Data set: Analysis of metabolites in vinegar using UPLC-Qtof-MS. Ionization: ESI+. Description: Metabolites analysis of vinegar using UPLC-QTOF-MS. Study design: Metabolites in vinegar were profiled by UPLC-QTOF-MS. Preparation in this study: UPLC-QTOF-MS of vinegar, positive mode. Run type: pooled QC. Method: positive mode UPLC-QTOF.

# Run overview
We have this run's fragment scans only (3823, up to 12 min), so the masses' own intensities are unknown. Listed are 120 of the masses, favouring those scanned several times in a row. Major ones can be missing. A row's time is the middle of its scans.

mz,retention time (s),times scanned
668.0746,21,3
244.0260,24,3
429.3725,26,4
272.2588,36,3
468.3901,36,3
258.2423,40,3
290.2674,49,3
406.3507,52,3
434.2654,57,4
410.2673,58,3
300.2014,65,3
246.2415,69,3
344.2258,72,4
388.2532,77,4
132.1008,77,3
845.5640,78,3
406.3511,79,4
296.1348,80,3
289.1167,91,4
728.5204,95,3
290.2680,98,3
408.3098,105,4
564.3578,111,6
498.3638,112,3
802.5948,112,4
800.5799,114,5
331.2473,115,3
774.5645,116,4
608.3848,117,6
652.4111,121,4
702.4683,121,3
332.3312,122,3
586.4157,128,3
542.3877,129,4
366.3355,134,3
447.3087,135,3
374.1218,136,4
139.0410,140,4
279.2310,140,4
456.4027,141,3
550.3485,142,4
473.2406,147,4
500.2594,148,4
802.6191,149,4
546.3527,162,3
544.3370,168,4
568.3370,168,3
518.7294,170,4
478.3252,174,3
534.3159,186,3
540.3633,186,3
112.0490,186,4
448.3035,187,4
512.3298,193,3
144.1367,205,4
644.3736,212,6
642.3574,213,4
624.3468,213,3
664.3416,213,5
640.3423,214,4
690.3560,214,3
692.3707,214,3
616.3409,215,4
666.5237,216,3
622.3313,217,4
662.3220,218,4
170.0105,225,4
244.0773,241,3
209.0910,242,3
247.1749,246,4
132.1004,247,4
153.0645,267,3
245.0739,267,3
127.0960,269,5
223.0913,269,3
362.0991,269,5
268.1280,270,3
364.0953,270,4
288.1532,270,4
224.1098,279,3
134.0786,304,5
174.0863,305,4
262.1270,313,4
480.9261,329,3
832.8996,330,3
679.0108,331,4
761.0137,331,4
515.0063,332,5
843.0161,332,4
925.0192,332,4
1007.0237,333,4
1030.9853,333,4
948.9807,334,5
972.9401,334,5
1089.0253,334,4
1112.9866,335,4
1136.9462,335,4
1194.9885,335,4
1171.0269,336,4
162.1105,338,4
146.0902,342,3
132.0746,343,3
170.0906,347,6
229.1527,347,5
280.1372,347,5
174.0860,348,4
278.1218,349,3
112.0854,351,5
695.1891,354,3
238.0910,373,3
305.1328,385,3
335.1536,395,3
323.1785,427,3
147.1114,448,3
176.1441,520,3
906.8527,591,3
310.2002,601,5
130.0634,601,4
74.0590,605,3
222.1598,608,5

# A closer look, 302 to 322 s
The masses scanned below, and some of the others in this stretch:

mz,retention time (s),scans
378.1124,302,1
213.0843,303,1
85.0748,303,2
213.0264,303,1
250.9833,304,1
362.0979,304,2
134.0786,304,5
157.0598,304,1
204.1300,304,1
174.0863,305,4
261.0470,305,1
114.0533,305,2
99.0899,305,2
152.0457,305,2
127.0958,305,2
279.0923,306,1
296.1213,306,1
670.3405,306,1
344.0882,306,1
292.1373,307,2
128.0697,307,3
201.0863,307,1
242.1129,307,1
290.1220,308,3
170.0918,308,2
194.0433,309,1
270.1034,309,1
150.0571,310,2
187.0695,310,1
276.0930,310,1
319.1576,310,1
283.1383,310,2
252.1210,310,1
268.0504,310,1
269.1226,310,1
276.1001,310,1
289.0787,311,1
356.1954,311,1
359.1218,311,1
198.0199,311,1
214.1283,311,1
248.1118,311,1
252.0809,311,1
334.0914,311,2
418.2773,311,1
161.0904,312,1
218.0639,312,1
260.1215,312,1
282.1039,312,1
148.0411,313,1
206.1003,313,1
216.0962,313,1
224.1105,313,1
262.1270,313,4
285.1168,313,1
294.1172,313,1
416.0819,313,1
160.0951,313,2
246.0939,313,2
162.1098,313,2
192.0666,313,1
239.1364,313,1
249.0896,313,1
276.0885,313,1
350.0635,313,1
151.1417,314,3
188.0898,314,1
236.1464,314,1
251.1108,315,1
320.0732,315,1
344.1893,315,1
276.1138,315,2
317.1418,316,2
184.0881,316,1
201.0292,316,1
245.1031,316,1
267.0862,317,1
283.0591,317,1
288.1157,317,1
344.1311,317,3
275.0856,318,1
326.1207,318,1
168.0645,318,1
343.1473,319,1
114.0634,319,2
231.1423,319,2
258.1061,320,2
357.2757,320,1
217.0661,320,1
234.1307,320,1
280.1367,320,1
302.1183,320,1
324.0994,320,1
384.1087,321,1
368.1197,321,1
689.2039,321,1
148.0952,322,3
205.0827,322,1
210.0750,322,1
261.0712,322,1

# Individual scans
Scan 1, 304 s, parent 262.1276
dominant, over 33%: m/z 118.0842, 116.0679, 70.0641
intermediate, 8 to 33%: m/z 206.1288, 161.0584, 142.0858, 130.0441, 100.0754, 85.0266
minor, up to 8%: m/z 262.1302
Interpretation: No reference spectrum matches. No formula scored well. Low-mass fragments fit 118.0842 C5H12NO2+, 70.0641 C4H8N+. Possible markers: 70.0641 (proline immonium).

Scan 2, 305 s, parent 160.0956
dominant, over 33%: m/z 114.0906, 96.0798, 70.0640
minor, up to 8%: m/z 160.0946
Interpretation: Ion C7H14NO3+, likely [M+H]+ of C7H13NO3; structure open. Estimated probability 0.99.
Peak formulas, by exact mass:
  m/z 160.0946 precursor
  m/z 114.0906 C6H12NO+
  m/z 96.0798 C6H10N+
  m/z 70.0640 C4H8N+

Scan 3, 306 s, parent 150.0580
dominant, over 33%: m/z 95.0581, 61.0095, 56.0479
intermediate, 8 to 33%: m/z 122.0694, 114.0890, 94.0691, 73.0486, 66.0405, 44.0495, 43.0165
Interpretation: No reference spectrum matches. No formula scored well. Low-mass fragments fit 56.0479 C3H6N+, 44.0495 C2H6N+, 43.0165 C2H3O+.

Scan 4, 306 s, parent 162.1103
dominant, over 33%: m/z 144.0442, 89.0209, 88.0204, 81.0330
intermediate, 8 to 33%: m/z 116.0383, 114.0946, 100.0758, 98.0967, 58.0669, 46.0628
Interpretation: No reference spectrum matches. No formula scored well. Low-mass fragments fit 89.0209 C3H5O3+.

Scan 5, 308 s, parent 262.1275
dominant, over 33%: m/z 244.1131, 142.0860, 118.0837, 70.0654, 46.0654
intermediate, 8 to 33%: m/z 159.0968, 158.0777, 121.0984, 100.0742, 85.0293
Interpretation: Composition C11H20NO6+; not identified further. This scan alone may not settle the call. Estimated probability 0.97.
Peak formulas, by exact mass:
  m/z 142.0860 C7H12NO2+
  m/z 118.0837 C5H12NO2+
  m/z 100.0742 C5H10NO+
  m/z 85.0293 C4H5O2+
  m/z 70.0654 C4H8N+
  m/z 46.0654 C2H8N+
Ranked candidates for C11H21NO7 [M+H-H2O]+:
  14% N-(1-Deoxy-1-fructosyl)valine, CC(C)C(NCC1(O)OC(CO)C(O)C1O)C(=O)O
  9% CC(C)C(NCC(=O)C(O)C(O)C(O)CO)C(=O)O
  4% N-(1-deoxy-fructopyranos-1-yl)-valine betaine, CC(C)C(NCC1(O)OCC(O)C(O)C1O)C(=O)O
  73% not listed

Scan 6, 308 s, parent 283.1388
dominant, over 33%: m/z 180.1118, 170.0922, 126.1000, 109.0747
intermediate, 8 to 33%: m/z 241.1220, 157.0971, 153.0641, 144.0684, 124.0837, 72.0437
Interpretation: Ion C12H19N4O4+, likely [M+H]+ of C12H18N4O4; structure open. Estimated probability 0.94.
Peak formulas, by exact mass:
  m/z 180.1118 C9H14N3O+
  m/z 170.0922 C7H12N3O2+
  m/z 157.0971 C7H13N2O2+
  m/z 153.0641 C7H9N2O2+
  m/z 126.1000 C6H12N3+
  m/z 109.0747 C6H9N2+
  m/z 72.0437 C3H6NO+
Ranked candidates for C12H18N4O4 [M+H]+:
  23% CC(=O)NCCC(=O)NC(Cc1cncn1C)C(=O)O (in silico)
  77% not listed

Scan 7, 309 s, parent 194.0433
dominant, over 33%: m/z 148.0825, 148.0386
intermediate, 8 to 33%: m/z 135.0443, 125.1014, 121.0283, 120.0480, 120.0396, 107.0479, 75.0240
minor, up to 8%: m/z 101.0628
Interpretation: Ion C9H8NO4+, likely [M+H]+ of C9H7NO4; structure open. Estimated probability 0.88.
Peak formulas, by exact mass:
  m/z 148.0386 C8H6NO2+
  m/z 135.0443 C8H7O2+
  m/z 121.0283 C7H5O2+
  m/z 107.0479 C7H7O+
Ranked candidates for C9H7NO4 [M+H]+:
  13% 5,6-Dihydroxy-1H-indole-2-carboxylic acid, O=C(O)c1cc2cc(O)c(O)cc2[nH]1
  12% Dopachrome, O=C1C=C2CC(C(=O)O)NC2=CC1=O
  75% not listed

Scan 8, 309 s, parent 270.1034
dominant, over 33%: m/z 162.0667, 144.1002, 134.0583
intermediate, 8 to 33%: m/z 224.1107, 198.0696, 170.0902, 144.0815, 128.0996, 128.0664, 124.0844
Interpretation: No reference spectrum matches. No formula scored well.

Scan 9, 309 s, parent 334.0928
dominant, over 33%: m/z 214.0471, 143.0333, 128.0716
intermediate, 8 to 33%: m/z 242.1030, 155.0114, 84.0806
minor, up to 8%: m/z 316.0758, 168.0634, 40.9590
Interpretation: Ion C11H21NNaO7S+, likely [M+Na]+ of C11H21NO7S; structure open. This scan alone may not settle the call. Estimated probability 0.83.
Peak formulas, by exact mass:
  m/z 143.0333 C6H7O4+
  m/z 128.0716 C6H10NO2+
  m/z 84.0806 C5H10N+
Ranked candidates for C11H21NO7S [M+Na]+:
  10% CSCCC(NC(C=O)C(O)C(O)C(O)CO)C(=O)O (in silico)
  90% not listed

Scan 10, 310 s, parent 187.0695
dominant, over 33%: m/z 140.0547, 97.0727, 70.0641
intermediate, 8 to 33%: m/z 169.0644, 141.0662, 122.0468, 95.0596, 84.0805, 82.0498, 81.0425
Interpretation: Best ion formula, uncertain: C7H11N2O4+. Estimated probability 0.51.
Peak formulas, by exact mass:
  m/z 141.0662 C6H9N2O2+
  m/z 95.0596 C5H7N2+
  m/z 84.0805 C5H10N+
  m/z 81.0425 C4H5N2+
  m/z 70.0641 C4H8N+
Ranked candidates for C7H10N2O4 [M+H]+:
  12% O=C(O)C1=NCCCC(C(=O)O)N1 (in silico)
  88% not listed

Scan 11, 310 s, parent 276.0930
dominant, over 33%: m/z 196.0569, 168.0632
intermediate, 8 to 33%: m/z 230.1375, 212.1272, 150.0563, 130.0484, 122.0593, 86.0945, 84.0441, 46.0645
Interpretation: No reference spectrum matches. No formula scored well. Low-mass fragments fit 86.0945 C5H12N+, 46.0645 C2H8N+.

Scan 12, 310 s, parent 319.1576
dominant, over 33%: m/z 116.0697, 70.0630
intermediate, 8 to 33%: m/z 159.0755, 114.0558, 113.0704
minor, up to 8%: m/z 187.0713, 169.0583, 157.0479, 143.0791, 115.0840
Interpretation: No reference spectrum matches. No formula scored well. Low-mass fragments fit 116.0697 C5H10NO2+, 114.0558 C5H8NO2+, 70.0630 C4H8N+. Possible markers: 70.0630 (proline immonium).

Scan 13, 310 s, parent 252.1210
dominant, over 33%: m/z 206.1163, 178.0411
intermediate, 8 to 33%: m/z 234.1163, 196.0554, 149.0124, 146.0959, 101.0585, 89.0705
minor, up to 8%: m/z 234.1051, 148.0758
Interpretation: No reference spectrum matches. No formula scored well. Mass differences fit CH2O2 to 206.1163. Low-mass fragments fit 89.0705 C3H9N2O+.

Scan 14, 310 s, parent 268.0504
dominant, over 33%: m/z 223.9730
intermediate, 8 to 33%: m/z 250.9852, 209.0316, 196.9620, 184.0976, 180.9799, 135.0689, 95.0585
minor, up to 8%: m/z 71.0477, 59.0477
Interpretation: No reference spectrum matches. No formula scored well. Low-mass fragments fit 59.0477 C3H7O+.

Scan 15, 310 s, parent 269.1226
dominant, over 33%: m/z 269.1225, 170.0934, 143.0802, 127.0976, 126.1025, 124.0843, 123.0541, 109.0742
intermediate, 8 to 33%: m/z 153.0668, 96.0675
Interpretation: Ion C11H17N4O4+, likely [M+H]+ of C11H16N4O4; structure open. Estimated probability 0.94. Class: Carboxylic acids and derivatives.
Peak formulas, by exact mass:
  m/z 269.1225 precursor
  m/z 143.0802 C6H11N2O2+
  m/z 127.0976 C5H11N4+
  m/z 126.1025 C6H12N3+
  m/z 124.0843 C6H10N3+
  m/z 123.0541 C6H7N2O+
  m/z 109.0742 C6H9N2+
Ranked candidates for C11H16N4O4 [M+H]+:
  14% Cn1cncc1CC(NC(=O)CCNC=O)C(=O)O (in silico)
  86% not listed

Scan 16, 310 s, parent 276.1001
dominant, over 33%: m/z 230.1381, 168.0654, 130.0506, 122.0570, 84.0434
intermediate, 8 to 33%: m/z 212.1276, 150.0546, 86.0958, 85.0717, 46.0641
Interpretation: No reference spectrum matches. No formula scored well. Low-mass fragments fit 86.0958 C5H12N+, 46.0641 C2H8N+. Possible markers: 86.0958 (leucine or isoleucine immonium).

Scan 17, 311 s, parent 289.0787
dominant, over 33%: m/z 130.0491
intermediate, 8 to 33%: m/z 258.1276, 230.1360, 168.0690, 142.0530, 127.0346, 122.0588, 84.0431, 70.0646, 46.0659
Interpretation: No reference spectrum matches. Ranked ion formulas (unconfirmed): C14H13N2O5+ 0.28. Low-mass fragments fit 70.0646 C4H8N+, 46.0659 C2H8N+. Possible markers: 70.0646 (proline immonium).

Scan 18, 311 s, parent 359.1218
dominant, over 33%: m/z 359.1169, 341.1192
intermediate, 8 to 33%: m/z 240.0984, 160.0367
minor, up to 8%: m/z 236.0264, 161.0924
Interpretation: Best ion formula, uncertain: C13H24N2NaO6S+. This ion alone may not settle the call.

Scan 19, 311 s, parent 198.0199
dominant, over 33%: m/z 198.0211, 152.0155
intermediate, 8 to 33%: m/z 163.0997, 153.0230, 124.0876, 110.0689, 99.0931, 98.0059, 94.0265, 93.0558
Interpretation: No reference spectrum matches. Ranked ion formulas (unconfirmed): C8H8NO3S+ 0.94. If right, neutral C8H7NO3S, [M+H]+. Assuming C8H8NO3S+: peaks explained: 152.0155 C7H6NOS+, 98.0059 C4H4NS+, 94.0265 C5H4NO+. Mass differences fit CH2O2 to 152.0155.

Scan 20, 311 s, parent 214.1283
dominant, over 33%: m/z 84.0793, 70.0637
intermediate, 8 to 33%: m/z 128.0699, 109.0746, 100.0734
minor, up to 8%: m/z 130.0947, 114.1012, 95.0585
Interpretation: Ion C8H16N5O2+, likely [M+H]+ of C8H15N5O2; structure open. Estimated probability 0.96.
Peak formulas, by exact mass:
  m/z 128.0699 C6H10NO2+
  m/z 114.1012 C5H12N3+
  m/z 109.0746 C6H9N2+
  m/z 84.0793 C5H10N+
  m/z 70.0637 C4H8N+

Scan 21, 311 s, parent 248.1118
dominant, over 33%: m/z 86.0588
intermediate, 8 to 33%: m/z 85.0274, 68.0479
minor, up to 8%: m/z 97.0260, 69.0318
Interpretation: Ion C10H18NO6+, likely [M+H]+ of C10H17NO6; structure open. Estimated probability 0.95.
Peak formulas, by exact mass:
  m/z 86.0588 C4H8NO+
  m/z 85.0274 C4H5O2+
  m/z 68.0479 C4H6N+
Ranked candidates for C10H17NO6 [M+H]+:
  26% Linamarin, CC(C)(C#N)OC1OC(CO)C(O)C(O)C1O
  3% N#CCCCOC1(CO)OCC(O)C(O)C1O
  71% not listed

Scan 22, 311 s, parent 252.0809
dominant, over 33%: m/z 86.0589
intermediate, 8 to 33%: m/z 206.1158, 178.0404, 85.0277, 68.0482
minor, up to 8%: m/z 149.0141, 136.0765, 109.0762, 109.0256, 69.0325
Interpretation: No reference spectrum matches. Ranked ion formulas (unconfirmed): C10H13F3NO3+ 0.34. Low-mass fragments fit 86.0589 C4H8NO+.

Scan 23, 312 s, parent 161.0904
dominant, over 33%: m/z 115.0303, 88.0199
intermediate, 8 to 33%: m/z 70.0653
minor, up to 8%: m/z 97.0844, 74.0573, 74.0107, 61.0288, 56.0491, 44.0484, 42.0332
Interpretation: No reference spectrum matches. No formula scored well. Low-mass fragments fit 70.0653 C4H8N+, 56.0491 C3H6N+, 42.0332 C2H4N+.

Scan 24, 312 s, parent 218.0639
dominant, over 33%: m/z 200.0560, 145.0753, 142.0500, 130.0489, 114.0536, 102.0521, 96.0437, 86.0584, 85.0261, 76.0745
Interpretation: Composition C8H12NO6+; not identified further. Estimated probability 0.98.
Peak formulas, by exact mass:
  m/z 200.0560 C8H10NO5+
  m/z 142.0500 C6H8NO3+
  m/z 130.0489 C5H8NO3+
  m/z 114.0536 C5H8NO2+
  m/z 96.0437 C5H6NO+
  m/z 86.0584 C4H8NO+
  m/z 85.0261 C4H5O2+

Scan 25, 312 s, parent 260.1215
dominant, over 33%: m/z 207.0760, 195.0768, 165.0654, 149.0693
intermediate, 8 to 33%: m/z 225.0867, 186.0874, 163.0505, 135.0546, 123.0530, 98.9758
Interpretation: Best ion formula, uncertain: C10H18N3O5+. This ion alone may not settle the call. Estimated probability 0.73.
Peak formulas, by exact mass:
  m/z 225.0867 C10H13N2O4+
  m/z 207.0760 C10H11N2O3+
  m/z 195.0768 C9H11N2O3+
  m/z 165.0654 C8H9N2O2+
  m/z 163.0505 C8H7N2O2+
  m/z 149.0693 C8H9N2O+
  m/z 135.0546 C7H7N2O+
  m/z 123.0530 C6H7N2O+

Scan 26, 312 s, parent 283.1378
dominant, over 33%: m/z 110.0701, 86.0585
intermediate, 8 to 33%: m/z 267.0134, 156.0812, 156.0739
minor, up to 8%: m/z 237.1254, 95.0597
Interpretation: [M+H]+ of C12H18N4O4; best candidate, uncertain: CC(=O)NCCCC(=O)NC(Cc1cnc[nH]1)C(=O)O. Estimated probability 0.57. Class: Carboxylic acids and derivatives.
Peak formulas, by exact mass:
  m/z 156.0812 C11H10N+
  m/z 110.0701 C5H8N3+
  m/z 95.0597 C5H7N2+
  m/z 86.0585 C4H8NO+
Ranked candidates for C12H18N4O4 [M+H]+:
  57% CC(=O)NCCCC(=O)NC(Cc1cnc[nH]1)C(=O)O
  43% not listed

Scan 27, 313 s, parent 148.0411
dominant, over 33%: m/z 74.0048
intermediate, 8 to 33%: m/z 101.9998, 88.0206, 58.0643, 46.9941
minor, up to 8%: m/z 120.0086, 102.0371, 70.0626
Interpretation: Composition C5H10NO2S+; not identified further. Estimated probability 0.99.
Peak formulas, by exact mass:
  m/z 101.9998 C3H4NOS+
  m/z 88.0206 C3H6NS+
  m/z 74.0048 C2H4NS+
  m/z 58.0643 C3H8N+
  m/z 46.9941 CH3S+

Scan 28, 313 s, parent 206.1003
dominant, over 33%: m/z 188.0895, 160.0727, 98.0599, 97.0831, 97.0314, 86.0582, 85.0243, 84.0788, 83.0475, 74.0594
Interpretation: Composition C8H16NO5+; not identified further. Estimated probability 0.98.
Peak formulas, by exact mass:
  m/z 188.0895 C8H14NO4+
  m/z 98.0599 C5H8NO+
  m/z 86.0582 C4H8NO+
  m/z 84.0788 C5H10N+
  m/z 83.0475 C5H7O+
  m/z 74.0594 C3H8NO+

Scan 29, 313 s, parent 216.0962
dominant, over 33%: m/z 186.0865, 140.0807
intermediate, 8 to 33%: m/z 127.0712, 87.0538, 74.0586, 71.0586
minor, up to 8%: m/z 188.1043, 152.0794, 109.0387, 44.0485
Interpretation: Composition C8H14N3O4+; not identified further. Estimated probability 0.98.
Peak formulas, by exact mass:
  m/z 186.0865 C7H12N3O3+
  m/z 152.0794 C7H10N3O+
  m/z 140.0807 C6H10N3O+
  m/z 109.0387 C5H5N2O+
  m/z 87.0538 C3H7N2O+
  m/z 74.0586 C3H8NO+
  m/z 71.0586 C3H7N2+

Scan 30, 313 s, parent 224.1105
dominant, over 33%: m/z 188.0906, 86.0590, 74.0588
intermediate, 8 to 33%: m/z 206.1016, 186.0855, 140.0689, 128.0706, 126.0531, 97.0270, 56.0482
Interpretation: Composition C8H18NO6+; not identified further. Estimated probability 0.91.
Peak formulas, by exact mass:
  m/z 206.1016 C8H16NO5+
  m/z 188.0906 C8H14NO4+
  m/z 140.0689 C7H10NO2+
  m/z 128.0706 C6H10NO2+
  m/z 126.0531 C6H8NO2+
  m/z 97.0270 C5H5O2+
  m/z 86.0590 C4H8NO+
  m/z 74.0588 C3H8NO+
  m/z 56.0482 C3H6N+

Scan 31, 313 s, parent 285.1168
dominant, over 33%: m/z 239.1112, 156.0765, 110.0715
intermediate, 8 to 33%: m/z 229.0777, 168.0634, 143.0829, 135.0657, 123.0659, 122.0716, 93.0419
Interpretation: Best ion formula, uncertain: C11H17N4O5+. Estimated probability 0.57.
Peak formulas, by exact mass:
  m/z 239.1112 C10H15N4O3+
  m/z 229.0777 C9H13N2O5+
  m/z 168.0634 C8H10NO3+
  m/z 156.0765 C6H10N3O2+
  m/z 123.0659 C5H7N4+
  m/z 122.0716 C6H8N3+
  m/z 110.0715 C5H8N3+
Ranked candidates for C11H16N4O5 [M+H]+:
  29% gamma-Glu-His, NC(CCC(=O)NC(Cc1cnc[nH]1)C(=O)O)C(=O)O
  4% Histidylglutamic acid, NC(Cc1c[nH]cn1)C(=O)NC(CCC(=O)O)C(=O)O
  67% not listed

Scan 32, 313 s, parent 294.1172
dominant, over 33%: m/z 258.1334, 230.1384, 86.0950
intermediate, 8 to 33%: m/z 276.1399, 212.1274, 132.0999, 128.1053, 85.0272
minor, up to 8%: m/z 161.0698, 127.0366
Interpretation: Best ion formula, uncertain: C11H20NO8+.

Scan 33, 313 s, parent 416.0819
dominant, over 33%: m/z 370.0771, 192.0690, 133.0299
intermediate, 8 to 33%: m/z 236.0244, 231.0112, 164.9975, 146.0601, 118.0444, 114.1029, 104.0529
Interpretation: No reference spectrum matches. No formula scored well. Mass differences fit CH2O2 to 370.0771.

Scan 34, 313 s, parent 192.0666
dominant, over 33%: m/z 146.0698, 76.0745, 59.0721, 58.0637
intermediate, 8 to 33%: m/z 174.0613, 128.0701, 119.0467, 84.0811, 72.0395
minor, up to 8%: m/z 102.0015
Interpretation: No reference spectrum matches. No formula scored well. Low-mass fragments fit 76.0745 C3H10NO+, 58.0637 C3H8N+.

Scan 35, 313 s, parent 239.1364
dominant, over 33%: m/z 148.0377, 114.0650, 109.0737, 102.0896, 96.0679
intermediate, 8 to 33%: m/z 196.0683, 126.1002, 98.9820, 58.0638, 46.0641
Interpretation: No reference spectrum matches. Ranked ion formulas (unconfirmed): C12H19N2O3+ 0.24. Low-mass fragments fit 58.0638 C3H8N+, 46.0641 C2H8N+.

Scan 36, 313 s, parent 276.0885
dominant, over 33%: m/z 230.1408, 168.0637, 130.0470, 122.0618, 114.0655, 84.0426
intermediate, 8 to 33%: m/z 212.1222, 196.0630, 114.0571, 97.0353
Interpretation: Composition C10H15N2O7+; not identified further. What was isolated is the M+1 isotope of that ion.

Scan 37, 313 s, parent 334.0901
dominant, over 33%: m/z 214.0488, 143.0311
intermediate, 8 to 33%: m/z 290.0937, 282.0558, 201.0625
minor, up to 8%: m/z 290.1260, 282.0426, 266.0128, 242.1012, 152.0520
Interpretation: Ion C11H21NNaO7S+, likely [M+Na]+ of C11H21NO7S; structure open. Estimated probability 0.90.
Peak formulas, by exact mass:
  m/z 214.0488 C7H13NNaO3S+
  m/z 152.0520 C8H10NS+
  m/z 143.0311 C4H8NaO4+
Ranked candidates for C11H21NO7S [M+Na]+:
  12% CSCCC(NC(C=O)C(O)C(O)C(O)CO)C(=O)O (in silico)
  88% not listed

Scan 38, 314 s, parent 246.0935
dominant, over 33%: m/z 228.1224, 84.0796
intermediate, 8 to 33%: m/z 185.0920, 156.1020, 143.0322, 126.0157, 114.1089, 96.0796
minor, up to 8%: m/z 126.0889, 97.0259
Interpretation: Ion C8H17NNaO6+, likely [M+Na]+ of C8H17NO6; structure open. This ion alone may not settle the call. Estimated probability 0.71.
Peak formulas, by exact mass:
  m/z 126.0157 C3H5NNaO3+
  m/z 97.0259 C3H6NaO2+
  m/z 84.0796 C5H10N+

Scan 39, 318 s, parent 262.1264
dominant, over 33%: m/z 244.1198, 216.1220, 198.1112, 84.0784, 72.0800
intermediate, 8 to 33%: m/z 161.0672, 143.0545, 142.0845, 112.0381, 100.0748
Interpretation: Composition C11H20NO6+; not identified further. Estimated probability 1.00.
Peak formulas, by exact mass:
  m/z 216.1220 C10H18NO4+
  m/z 198.1112 C10H16NO3+
  m/z 142.0845 C7H12NO2+
  m/z 112.0381 C5H6NO2+
  m/z 100.0748 C5H10NO+
  m/z 84.0784 C5H10N+
  m/z 72.0800 C4H10N+

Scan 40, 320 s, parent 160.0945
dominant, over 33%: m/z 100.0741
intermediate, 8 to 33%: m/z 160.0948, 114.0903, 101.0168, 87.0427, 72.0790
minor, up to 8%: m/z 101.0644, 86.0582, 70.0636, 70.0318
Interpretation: Ion C7H14NO3+, likely [M+H]+ of C7H13NO3; structure open. Estimated probability 0.86.
Peak formulas, by exact mass:
  m/z 160.0948 precursor
  m/z 114.0903 C6H12NO+
  m/z 100.0741 C5H10NO+
  m/z 87.0427 C4H7O2+
  m/z 86.0582 C4H8NO+
  m/z 72.0790 C4H10N+
  m/z 70.0636 C4H8N+

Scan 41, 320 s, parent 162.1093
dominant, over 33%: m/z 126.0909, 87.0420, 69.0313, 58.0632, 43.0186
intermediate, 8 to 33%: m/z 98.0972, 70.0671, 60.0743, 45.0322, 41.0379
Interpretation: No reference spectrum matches. No formula scored well. Low-mass fragments fit 87.0420 C4H7O2+, 58.0632 C3H8N+, 45.0322 C2H5O+.

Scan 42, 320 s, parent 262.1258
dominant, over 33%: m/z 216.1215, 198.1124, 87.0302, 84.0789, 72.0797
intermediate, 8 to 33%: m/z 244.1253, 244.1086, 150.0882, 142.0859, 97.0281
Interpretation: Composition C11H20NO6+; not identified further. Estimated probability 1.00.
Peak formulas, by exact mass:
  m/z 216.1215 C10H18NO4+
  m/z 198.1124 C10H16NO3+
  m/z 142.0859 C7H12NO2+
  m/z 97.0281 C5H5O2+
  m/z 84.0789 C5H10N+
  m/z 72.0797 C4H10N+
Ranked candidates for C11H21NO7 [M+H-H2O]+:
  14% N-(1-Deoxy-1-fructosyl)valine, CC(C)C(NCC1(O)OC(CO)C(O)C1O)C(=O)O
  10% CC(C)C(NCC(=O)C(O)C(O)C(O)CO)C(=O)O
  4% N-(1-deoxy-fructopyranos-1-yl)-valine betaine, CC(C)C(NCC1(O)OCC(O)C(O)C1O)C(=O)O
  72% not listed

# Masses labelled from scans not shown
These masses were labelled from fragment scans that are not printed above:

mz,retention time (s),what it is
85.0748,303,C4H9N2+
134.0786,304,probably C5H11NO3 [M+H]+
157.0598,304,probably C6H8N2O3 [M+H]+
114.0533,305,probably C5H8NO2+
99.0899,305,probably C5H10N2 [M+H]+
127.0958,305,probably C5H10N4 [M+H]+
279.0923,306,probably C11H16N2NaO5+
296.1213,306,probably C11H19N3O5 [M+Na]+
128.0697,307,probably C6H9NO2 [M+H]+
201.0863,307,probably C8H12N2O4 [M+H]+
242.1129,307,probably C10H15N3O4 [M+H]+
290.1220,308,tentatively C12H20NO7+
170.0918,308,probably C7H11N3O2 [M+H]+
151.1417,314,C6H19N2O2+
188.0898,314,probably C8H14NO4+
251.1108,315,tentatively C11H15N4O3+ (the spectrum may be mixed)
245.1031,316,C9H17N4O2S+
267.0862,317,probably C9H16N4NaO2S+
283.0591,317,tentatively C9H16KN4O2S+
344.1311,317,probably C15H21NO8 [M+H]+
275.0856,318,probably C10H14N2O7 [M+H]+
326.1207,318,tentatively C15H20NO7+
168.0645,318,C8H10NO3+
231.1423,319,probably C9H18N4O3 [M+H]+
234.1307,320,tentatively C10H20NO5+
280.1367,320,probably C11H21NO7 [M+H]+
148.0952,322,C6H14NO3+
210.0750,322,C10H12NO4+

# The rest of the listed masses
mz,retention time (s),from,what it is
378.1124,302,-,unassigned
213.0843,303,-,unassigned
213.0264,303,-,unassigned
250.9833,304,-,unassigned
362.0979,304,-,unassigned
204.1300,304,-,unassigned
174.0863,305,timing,probably [M+NH4]+ of the molecule that gives 157.0598 (C6H8N2O3)
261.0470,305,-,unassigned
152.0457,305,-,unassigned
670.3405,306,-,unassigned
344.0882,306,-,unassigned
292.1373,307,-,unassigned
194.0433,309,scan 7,probably C9H7NO4 [M+H]+
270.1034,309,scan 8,unassigned
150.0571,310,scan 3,unassigned
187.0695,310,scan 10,tentatively C7H11N2O4+
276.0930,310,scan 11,unassigned
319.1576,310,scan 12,unassigned
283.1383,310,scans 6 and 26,"tentatively CC(=O)NCCCC(=O)NC(Cc1cnc[nH]1)C(=O)O, C12H18N4O4 [M+H]+"
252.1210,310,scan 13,unassigned
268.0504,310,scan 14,unassigned
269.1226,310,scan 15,probably C11H16N4O4 [M+H]+
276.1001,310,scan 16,unassigned
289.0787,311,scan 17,unassigned
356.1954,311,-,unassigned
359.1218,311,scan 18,tentatively C13H24N2NaO6S+
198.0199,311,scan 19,unassigned
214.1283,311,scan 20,probably C8H15N5O2 [M+H]+
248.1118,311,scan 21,probably C10H17NO6 [M+H]+
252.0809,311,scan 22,unassigned
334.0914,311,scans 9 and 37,probably C11H21NO7S [M+Na]+
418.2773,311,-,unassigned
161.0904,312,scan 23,unassigned
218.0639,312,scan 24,C8H12NO6+
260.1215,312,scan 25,tentatively C10H18N3O5+
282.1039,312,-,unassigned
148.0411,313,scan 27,C5H10NO2S+
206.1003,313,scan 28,C8H16NO5+
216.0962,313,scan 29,C8H14N3O4+
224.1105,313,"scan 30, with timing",probably [M+H]+ of the molecule that gives 246.0939 (C8H17NO6)
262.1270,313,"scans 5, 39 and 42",probably C11H20NO6+
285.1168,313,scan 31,tentatively C11H17N4O5+
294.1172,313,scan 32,tentatively C11H20NO8+
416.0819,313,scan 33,unassigned
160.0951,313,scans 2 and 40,probably C7H13NO3 [M+H]+
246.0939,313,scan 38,probably C8H17NO6 [M+Na]+
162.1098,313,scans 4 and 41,unassigned
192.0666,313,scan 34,unassigned
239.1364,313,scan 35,unassigned
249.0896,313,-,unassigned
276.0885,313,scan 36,perhaps an isotope peak of C10H15N2O7+
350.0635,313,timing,probably [M+K]+ of the molecule that gives 334.0914 (C11H21NO7S)
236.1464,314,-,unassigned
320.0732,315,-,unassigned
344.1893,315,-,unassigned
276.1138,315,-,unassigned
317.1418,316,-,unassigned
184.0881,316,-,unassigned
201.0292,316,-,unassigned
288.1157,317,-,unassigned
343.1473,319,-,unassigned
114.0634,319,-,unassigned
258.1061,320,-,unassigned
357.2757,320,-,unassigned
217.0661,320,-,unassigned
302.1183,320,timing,probably [M+Na]+ of the molecule that gives 280.1367 (C11H21NO7)
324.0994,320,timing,probably [M+2Na-H]+ of the molecule that gives 280.1367 (C11H21NO7)
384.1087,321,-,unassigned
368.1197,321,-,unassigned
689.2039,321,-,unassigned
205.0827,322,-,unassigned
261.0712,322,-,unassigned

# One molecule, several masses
- At 304 s, 2 masses probably come from one molecule, C6H8N2O3: 157.0598 [M+H]+ and 174.0863 [M+NH4]+.
- At 311 s, 2 masses probably come from one molecule, C11H21NO7S: 334.0914 [M+Na]+ and 350.0635 [M+K]+.
- At 313 s, 2 masses probably come from one molecule, C8H17NO6: 246.0939 [M+Na]+ and 224.1105 [M+H]+.
- At 320 s, 3 masses probably come from one molecule, C11H21NO7: 280.1367 [M+H]+, 302.1183 [M+Na]+ and 324.0994 [M+2Na-H]+.